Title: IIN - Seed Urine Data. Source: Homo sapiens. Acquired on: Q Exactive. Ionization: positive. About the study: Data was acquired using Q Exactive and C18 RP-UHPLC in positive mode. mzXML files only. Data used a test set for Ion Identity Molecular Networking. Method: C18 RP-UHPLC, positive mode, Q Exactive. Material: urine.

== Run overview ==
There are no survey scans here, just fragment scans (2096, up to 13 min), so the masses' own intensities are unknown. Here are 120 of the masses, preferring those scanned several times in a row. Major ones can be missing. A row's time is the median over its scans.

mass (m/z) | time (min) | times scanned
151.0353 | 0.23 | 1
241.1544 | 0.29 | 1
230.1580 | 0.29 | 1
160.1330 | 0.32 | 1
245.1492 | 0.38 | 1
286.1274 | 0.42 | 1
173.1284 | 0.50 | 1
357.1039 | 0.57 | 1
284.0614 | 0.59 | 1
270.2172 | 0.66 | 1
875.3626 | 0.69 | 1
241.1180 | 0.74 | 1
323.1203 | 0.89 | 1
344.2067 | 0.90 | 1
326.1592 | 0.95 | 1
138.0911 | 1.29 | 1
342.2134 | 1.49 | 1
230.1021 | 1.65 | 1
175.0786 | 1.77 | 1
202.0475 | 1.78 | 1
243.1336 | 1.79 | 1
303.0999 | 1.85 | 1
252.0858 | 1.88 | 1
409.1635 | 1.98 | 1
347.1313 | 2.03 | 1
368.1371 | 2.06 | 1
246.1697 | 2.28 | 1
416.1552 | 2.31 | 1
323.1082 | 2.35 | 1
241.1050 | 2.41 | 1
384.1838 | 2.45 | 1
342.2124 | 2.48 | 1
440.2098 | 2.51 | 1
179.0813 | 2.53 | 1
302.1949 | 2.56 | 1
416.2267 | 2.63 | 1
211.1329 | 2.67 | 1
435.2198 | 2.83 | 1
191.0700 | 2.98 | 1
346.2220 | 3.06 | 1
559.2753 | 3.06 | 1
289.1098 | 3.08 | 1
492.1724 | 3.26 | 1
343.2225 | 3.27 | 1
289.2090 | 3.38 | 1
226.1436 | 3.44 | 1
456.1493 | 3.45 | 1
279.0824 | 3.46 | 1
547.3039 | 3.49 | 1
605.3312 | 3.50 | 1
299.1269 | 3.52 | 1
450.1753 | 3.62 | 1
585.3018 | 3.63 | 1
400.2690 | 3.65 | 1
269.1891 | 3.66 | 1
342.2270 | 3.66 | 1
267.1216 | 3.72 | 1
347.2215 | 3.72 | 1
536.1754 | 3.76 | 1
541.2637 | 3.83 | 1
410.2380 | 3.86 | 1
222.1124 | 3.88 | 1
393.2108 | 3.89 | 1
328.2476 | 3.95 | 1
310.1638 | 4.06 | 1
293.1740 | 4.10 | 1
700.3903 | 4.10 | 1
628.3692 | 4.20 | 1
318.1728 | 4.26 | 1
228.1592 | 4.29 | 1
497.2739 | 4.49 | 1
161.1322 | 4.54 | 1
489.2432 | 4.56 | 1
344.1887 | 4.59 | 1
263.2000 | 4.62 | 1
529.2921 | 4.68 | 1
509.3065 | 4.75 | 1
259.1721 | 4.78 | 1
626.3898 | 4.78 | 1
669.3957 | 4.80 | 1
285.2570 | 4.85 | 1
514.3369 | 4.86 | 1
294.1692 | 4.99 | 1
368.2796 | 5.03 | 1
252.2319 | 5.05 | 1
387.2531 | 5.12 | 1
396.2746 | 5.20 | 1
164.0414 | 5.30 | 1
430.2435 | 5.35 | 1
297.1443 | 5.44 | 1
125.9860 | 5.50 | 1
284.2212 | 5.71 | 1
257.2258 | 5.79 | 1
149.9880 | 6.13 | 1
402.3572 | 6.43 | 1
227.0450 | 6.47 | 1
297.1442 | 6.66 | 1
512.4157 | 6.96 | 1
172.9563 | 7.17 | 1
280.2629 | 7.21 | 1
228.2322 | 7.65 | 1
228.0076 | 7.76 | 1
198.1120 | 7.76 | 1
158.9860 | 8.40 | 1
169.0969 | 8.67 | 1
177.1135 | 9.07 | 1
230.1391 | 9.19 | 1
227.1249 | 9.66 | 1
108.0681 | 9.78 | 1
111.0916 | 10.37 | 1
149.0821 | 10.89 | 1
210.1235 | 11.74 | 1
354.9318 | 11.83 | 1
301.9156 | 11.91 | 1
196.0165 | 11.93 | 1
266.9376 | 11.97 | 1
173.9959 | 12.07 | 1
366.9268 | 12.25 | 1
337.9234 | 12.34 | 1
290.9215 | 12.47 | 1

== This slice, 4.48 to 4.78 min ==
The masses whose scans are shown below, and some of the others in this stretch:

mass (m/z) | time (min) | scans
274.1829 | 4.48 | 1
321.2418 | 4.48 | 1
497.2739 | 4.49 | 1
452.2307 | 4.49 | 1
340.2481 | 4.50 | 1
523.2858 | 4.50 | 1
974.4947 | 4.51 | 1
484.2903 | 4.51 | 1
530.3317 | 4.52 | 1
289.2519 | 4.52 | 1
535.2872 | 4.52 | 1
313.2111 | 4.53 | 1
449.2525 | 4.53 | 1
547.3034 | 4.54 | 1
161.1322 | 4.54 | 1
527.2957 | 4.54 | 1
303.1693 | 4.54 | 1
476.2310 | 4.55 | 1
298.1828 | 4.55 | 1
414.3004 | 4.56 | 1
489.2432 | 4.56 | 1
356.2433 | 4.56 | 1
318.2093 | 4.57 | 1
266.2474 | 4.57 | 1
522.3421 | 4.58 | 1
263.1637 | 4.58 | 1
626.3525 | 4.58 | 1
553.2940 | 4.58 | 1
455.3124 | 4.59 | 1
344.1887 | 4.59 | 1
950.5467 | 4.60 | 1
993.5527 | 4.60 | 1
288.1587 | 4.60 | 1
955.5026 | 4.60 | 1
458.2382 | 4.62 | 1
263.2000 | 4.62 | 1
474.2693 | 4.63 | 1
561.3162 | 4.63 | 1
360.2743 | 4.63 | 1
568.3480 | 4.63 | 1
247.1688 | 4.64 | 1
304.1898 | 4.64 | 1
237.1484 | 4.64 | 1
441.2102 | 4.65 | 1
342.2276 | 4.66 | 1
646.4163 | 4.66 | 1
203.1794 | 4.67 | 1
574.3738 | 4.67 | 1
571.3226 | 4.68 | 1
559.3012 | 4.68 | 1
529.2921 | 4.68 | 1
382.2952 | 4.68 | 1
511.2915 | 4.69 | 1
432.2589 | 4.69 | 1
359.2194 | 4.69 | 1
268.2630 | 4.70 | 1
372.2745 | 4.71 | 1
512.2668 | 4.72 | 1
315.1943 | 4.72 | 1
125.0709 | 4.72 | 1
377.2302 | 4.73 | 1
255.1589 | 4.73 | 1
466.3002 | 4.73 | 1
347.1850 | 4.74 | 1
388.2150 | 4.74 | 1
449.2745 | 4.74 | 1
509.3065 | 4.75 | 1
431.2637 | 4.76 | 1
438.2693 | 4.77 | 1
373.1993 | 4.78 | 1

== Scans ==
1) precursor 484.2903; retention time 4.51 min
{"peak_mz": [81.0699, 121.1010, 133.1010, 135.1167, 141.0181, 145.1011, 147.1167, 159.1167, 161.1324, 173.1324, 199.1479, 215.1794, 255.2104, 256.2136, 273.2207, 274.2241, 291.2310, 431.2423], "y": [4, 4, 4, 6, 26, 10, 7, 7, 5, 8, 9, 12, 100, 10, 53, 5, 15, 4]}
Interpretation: [M+NH4]+ of C25H38O8; probably Androsterone glucuronide, CC12CCC3C(CCC4CC(OC5OC(C(=O)O)C(O)C(O)C5O)CCC43C)C1CCC2=O or a near isomer. Class: Steroids and steroid derivatives.

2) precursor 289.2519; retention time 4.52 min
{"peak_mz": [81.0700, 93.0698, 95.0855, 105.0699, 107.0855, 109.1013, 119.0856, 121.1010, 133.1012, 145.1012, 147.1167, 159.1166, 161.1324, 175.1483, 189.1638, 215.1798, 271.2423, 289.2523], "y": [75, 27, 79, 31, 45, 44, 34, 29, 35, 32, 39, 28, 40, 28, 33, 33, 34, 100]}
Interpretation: Ion formula C20H33O+; adduct and structure open.

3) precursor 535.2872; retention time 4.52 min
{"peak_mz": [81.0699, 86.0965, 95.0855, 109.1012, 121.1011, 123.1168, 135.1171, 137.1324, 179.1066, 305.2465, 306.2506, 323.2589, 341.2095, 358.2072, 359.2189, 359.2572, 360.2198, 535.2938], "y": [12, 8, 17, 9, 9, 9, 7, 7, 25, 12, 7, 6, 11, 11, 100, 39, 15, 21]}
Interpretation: Losses from the precursor: C6H8O6 to 359.2572. Ion C27H44NaO9+, likely [M+Na]+ of C27H44O9; structure open.

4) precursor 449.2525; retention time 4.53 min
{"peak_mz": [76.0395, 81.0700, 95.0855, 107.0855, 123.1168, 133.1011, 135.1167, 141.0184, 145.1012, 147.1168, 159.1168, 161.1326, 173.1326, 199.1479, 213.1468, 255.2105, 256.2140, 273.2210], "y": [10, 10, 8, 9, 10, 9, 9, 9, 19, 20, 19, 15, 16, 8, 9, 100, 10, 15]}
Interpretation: Appears at about the same time as scan 1, and the two masses fit one molecule, C25H38O8, as [M+NH4]+ there and [M+H-H2O]+ here. The ion is then C25H37O7+.

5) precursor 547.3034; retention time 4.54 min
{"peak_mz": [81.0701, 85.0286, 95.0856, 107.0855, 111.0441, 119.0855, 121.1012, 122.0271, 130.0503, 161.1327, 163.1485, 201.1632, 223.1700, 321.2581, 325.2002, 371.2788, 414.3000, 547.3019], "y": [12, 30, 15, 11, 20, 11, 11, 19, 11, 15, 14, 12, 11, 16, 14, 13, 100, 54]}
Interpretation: Ion formula probably C26H47N2O8S+. Another ion of the same compound would help confirm this.

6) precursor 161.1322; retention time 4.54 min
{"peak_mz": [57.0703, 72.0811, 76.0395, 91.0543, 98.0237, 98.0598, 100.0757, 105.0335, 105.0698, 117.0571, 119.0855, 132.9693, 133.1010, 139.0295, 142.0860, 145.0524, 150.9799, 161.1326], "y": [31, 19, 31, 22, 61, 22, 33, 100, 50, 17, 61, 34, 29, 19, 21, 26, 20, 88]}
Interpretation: Losses from the precursor: C2H4 to 133.1010, C3H6 to 119.0855, C4H8 to 105.0698. Ion formula C12H17+; adduct and structure open. This scan alone may not settle the call. Much of the strong signal is not assigned to this ion.

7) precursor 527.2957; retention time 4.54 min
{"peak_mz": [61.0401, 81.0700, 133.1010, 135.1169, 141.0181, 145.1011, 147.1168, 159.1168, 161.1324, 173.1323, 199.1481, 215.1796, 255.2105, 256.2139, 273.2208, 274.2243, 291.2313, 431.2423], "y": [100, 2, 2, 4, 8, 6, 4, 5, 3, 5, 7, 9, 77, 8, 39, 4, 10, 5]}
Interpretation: Ion formula probably C29H44NaO7+. Another ion of the same compound would help confirm this.

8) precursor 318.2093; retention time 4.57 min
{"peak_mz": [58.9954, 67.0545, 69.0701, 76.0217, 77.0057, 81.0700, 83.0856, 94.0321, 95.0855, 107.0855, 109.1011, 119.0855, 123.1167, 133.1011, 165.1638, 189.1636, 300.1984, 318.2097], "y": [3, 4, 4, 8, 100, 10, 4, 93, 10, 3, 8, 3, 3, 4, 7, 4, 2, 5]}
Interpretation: Ion formula C16H32NO3S+; adduct and structure open.

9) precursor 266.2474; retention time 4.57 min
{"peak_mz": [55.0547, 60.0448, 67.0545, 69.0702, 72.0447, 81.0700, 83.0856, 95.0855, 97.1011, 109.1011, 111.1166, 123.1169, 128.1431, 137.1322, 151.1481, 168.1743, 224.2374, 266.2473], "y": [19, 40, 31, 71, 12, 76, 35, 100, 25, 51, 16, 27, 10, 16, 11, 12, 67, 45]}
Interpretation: Ion formula C17H32NO+; adduct and structure open.

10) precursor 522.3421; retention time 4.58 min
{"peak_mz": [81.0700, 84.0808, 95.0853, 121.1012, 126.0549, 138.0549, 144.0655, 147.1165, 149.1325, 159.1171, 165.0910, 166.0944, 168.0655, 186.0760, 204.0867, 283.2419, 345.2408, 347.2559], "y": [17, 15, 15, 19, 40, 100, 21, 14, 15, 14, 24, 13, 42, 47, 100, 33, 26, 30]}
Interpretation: Ion C29H48NO7+, likely [M+H]+ of C29H47NO7; structure open.

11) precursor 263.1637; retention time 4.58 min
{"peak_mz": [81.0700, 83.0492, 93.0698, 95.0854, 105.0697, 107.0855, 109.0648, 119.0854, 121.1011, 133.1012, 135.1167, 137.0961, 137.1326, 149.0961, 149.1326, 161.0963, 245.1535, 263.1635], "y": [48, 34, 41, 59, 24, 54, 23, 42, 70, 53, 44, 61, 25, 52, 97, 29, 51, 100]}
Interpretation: Ion formula C16H23O3+; adduct and structure open.

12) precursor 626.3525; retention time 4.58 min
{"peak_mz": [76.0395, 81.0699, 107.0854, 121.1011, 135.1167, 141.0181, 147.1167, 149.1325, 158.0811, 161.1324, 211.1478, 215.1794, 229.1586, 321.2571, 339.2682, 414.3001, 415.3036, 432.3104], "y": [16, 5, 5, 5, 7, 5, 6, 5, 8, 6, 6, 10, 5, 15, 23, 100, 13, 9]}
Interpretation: Ion C32H52NO11+, likely [M+H]+ of C32H51NO11; structure open. Class: Steroids and steroid derivatives.
Structure candidates for C32H51NO11 [M+H]+, most likely first:
Glycochenodeoxycholic acid 3-glucuronide, CC(CCC(=O)NCC(=O)O)C1CCC2C3C(O)CC4CC(OC5OC(C(=O)O)C(O)C(O)C5O)CCC4(C)C3CCC12C: 17%
CC(CCC(=O)NCC(=O)O)C1CCC2C3CCC4CC(OC5OC(C(=O)O)C(O)C(O)C5O)CCC4(C)C3CC(O)C12C (in silico): 12%
none of these: 71%

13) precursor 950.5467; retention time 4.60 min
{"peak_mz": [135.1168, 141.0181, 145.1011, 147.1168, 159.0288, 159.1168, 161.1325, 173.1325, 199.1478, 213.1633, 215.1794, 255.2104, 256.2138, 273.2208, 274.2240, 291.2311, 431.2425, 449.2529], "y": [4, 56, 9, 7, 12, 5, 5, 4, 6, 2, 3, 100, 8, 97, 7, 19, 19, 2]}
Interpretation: [2M+NH4]+ of C25H38O8; a weak lead is Androsterone glucuronide, CC12CCC3C(CCC4CC(OC5OC(C(=O)O)C(O)C(O)C5O)CCC43C)C1CCC2=O or something close to it. Another ion of the same compound would help confirm this.

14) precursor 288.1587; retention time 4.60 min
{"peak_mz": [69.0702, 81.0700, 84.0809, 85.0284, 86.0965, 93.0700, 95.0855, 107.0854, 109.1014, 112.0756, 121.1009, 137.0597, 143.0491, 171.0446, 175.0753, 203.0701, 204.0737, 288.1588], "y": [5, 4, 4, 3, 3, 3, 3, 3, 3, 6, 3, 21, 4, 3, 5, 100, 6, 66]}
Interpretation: Ion formula C17H22NO3+; adduct and structure open. Class: Phenols.

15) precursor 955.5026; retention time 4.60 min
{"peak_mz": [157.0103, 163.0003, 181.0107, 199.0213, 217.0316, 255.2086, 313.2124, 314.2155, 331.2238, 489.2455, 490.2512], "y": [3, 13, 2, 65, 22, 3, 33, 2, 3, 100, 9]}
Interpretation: Comes out with scan 13, and together they fit one molecule, C25H38O8, as [2M+NH4]+ there and [2M+Na]+ here. So this ion is probably C50H76NaO16+.

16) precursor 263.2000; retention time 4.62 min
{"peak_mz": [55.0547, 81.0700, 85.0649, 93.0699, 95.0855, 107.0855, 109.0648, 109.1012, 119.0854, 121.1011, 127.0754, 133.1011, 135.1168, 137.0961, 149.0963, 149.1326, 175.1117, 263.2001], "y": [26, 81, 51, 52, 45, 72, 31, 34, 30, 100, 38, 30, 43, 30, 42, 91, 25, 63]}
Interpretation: Ion formula C17H27O2+; adduct and structure open.

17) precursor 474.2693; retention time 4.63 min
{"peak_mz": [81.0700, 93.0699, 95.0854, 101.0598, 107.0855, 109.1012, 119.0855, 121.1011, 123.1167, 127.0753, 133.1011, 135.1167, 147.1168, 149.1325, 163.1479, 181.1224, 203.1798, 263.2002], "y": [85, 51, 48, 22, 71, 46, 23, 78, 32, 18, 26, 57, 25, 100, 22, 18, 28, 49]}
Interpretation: Ion C23H40NO9+, likely [M+NH4]+ of C23H36O9; structure open.

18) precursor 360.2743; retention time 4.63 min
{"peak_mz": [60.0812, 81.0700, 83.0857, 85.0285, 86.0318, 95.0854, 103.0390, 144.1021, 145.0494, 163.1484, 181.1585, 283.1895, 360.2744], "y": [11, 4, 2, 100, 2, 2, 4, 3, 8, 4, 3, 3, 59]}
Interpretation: acylcarnitine; CAR 12:0;O; C19H37NO5; [M+H]+.

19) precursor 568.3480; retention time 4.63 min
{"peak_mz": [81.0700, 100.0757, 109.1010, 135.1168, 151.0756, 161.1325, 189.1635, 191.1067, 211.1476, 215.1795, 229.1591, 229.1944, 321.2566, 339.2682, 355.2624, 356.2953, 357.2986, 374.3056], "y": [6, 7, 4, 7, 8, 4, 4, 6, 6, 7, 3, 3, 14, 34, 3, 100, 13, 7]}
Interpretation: Ion C30H50NO9+, likely [M+H]+ of C30H49NO9; structure open. Class: Steroids and steroid derivatives.
Structure candidates for C30H49NO9 [M+H]+, most likely first:
CC(CCC(N)=O)C1CCC2C3CCC4CC(OC5OC(C(=O)O)C(O)C(O)C5O)CCC4(C)C3CC(O)C12C (in silico): 20%
none of these: 80%

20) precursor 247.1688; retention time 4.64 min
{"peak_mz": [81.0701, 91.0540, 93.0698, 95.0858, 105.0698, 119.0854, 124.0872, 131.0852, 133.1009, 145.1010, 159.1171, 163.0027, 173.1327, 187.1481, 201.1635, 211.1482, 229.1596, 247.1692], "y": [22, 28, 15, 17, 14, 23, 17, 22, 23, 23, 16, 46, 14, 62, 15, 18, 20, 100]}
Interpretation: Ion formula C16H23O2+; adduct and structure open.

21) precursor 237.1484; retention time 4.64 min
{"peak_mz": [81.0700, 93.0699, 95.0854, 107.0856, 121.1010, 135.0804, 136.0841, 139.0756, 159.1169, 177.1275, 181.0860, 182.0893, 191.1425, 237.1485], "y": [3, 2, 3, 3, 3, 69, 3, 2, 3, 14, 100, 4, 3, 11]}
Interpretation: Ion formula C14H21O3+; adduct and structure open.

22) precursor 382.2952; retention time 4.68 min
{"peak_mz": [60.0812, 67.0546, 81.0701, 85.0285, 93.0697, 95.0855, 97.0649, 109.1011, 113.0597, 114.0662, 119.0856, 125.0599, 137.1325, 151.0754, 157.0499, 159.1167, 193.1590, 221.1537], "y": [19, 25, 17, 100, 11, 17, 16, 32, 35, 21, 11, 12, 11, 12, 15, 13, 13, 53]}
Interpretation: Ion formula C22H40NO4+; adduct and structure open.

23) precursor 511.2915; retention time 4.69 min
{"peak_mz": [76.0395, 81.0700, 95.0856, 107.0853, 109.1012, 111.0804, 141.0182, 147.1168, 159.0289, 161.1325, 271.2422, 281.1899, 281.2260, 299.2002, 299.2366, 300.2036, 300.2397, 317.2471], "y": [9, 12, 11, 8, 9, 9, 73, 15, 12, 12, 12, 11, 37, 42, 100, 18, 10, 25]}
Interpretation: Ion C27H43O9+, likely [M+H]+ of C27H42O9; structure open. Class: Steroids and steroid derivatives.
Structure candidates for C27H42O9 [M+H]+, most likely first:
17alpha-hydroxypregnanolone glucuronide, CC(=O)C1(O)CCC2C3CCC4CC(OC5OC(C(=O)O)C(O)C(O)C5O)CCC4(C)C3CCC21C: 18%
CC12CCC(O)CC1CCC1C2CCC2(C)C(C(=O)COC3OC(C(=O)O)C(O)C(O)C3O)CCC12: 7%
CC12CCC(OC3OC(C(=O)O)C(O)C(O)C3O)CC1CCC1C2CCC2(C)C(C(=O)CO)CCC12: 4%
none of these: 71%

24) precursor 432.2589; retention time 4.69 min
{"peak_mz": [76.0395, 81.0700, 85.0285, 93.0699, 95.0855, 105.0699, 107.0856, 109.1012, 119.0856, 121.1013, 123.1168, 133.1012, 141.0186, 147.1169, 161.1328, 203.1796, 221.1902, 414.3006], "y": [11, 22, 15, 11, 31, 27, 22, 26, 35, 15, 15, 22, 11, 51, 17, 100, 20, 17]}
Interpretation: Ion C21H38NO8+, likely [M+NH4]+ of C21H34O8; structure open.

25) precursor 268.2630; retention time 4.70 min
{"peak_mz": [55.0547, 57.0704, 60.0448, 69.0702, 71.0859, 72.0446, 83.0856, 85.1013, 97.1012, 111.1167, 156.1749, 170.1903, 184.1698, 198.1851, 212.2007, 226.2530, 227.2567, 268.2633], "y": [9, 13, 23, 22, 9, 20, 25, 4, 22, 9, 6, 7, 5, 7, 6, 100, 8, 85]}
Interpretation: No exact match. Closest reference: N-(10-hydroxy-10-methylundecyl)acetamide, CC(=O)NCCCCCCCCCC(C)(C)O ([M+H-H2O]+ 226.2165), shifted by +42.0470 (+C3H6). (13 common, 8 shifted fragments) Ion formula C17H34NO+.

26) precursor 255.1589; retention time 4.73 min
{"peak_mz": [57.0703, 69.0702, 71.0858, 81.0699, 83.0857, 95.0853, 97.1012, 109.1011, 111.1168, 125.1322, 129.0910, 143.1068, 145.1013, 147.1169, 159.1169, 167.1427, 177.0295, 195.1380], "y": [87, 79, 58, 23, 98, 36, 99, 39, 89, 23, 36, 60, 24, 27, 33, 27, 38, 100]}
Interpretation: Ion C14H23O4+, likely [M+H]+ of C14H22O4; structure open.

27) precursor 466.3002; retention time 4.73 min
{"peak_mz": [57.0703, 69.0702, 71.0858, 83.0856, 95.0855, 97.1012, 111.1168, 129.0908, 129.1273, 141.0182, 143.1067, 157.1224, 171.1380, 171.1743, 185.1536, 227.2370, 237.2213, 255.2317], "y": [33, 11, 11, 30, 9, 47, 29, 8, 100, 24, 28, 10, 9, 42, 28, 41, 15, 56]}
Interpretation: Ion C22H44NO9+, likely [M+NH4]+ of C22H40O9; structure open.

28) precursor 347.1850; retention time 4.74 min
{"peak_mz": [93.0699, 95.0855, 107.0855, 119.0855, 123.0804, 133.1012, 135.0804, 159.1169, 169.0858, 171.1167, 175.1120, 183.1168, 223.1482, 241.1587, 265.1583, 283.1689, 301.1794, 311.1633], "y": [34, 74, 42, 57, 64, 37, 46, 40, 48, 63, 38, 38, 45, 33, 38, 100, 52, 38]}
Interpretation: Ion formula C20H27O5+; adduct and structure open.

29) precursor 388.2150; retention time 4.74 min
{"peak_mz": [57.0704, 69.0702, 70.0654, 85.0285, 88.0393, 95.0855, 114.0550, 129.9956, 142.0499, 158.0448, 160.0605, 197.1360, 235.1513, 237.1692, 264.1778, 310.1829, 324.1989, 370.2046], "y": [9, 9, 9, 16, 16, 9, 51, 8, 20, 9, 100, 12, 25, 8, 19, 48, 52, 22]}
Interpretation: Ion formula probably C19H34NO5S+. Another ion of the same compound would help confirm this.

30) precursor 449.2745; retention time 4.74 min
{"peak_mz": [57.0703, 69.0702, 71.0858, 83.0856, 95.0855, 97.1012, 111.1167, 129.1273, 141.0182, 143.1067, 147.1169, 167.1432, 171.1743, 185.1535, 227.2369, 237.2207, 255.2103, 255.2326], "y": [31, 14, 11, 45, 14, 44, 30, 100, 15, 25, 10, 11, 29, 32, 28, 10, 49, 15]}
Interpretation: Appears at about the same time as scan 27, and the two masses fit one molecule, C22H40O9, as [M+NH4]+ there and [M+H]+ here. So this ion is probably C22H41O9+.

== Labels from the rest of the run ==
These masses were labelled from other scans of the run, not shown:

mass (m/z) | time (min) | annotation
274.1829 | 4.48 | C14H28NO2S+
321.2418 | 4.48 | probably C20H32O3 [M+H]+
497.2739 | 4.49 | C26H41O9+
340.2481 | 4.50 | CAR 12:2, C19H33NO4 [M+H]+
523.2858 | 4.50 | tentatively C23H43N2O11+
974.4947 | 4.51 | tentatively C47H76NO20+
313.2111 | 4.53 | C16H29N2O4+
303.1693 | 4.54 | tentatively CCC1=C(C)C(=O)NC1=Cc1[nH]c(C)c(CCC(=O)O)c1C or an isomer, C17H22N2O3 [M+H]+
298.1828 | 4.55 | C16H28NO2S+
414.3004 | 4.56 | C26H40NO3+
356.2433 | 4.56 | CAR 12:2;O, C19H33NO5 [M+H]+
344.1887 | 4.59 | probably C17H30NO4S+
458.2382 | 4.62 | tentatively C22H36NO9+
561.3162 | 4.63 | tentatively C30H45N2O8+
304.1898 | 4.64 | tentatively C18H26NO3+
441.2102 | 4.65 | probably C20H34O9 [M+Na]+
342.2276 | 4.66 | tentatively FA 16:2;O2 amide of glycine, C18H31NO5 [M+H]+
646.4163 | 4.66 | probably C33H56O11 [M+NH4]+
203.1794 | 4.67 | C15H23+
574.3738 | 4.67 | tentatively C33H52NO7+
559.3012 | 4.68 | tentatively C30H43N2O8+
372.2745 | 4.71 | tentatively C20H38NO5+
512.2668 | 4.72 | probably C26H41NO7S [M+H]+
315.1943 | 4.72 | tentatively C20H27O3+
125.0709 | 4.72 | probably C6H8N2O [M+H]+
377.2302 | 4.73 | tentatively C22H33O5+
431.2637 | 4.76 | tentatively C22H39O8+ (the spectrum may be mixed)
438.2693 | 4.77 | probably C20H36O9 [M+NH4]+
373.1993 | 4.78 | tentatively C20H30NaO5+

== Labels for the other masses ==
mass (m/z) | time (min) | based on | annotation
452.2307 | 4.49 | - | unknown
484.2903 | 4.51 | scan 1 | likely Androsterone glucuronide or an isomer, C25H38O8 [M+NH4]+
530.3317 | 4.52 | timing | probably [M+NH4]+ of the molecule that gives 535.2872 (C27H44O9)
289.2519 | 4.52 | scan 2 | C20H33O+
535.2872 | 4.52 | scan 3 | probably C27H44O9 [M+Na]+
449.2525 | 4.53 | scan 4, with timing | probably [M+H-H2O]+ of the molecule that gives 484.2903 (likely Androsterone glucuronide or an isomer)
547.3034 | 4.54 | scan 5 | tentatively C26H47N2O8S+
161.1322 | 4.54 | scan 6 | probably C12H17+ (the spectrum may be mixed)
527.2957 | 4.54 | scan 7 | tentatively C29H44NaO7+
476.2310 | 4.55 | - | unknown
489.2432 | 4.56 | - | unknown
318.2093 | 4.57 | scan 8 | C16H32NO3S+
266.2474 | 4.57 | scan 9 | C17H32NO+
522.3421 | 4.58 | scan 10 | probably C29H47NO7 [M+H]+
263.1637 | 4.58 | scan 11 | C16H23O3+
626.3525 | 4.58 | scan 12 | probably C32H51NO11 [M+H]+
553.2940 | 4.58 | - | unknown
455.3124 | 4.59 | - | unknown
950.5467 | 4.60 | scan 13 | tentatively Androsterone glucuronide or an isomer, C25H38O8 [2M+NH4]+
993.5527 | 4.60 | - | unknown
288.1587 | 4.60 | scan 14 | C17H22NO3+
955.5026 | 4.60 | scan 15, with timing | probably [2M+Na]+ of the molecule that gives 950.5467 (tentatively Androsterone glucuronide or an isomer)
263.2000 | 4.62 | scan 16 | C17H27O2+
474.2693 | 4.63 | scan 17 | probably C23H36O9 [M+NH4]+
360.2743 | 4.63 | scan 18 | CAR 12:0;O, C19H37NO5 [M+H]+
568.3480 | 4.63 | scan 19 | probably C30H49NO9 [M+H]+
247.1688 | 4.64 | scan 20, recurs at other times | C16H23O2+ (perhaps background, or a peak's tail)
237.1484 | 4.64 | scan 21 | C14H21O3+
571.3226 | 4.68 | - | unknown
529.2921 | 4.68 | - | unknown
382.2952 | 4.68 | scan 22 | C22H40NO4+
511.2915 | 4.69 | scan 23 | probably C27H42O9 [M+H]+
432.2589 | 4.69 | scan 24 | probably C21H34O8 [M+NH4]+
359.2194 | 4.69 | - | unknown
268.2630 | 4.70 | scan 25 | C17H34NO+
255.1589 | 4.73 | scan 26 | probably C14H22O4 [M+H]+
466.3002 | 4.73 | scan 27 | probably C22H40O9 [M+NH4]+
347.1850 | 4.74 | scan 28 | C20H27O5+
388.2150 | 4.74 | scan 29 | tentatively C19H34NO5S+
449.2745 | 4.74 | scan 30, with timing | probably [M+H]+ of the molecule that gives 466.3002 (C22H40O9)
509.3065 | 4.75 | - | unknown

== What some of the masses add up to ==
- At 4.51 min, 2 masses probably come from one molecule, likely Androsterone glucuronide or an isomer (C25H38O8): 484.2903 [M+NH4]+ and 449.2525 [M+H-H2O]+.
- At 4.52 min, 2 masses probably come from one molecule, C27H44O9: 535.2872 [M+Na]+ and 530.3317 [M+NH4]+.
- At 4.60 min, 2 masses probably come from one molecule, tentatively Androsterone glucuronide or an isomer (C25H38O8): 950.5467 [2M+NH4]+ and 955.5026 [2M+Na]+.
- At 4.73 min, 2 masses probably come from one molecule, C22H40O9: 466.3002 [M+NH4]+ and 449.2745 [M+H]+.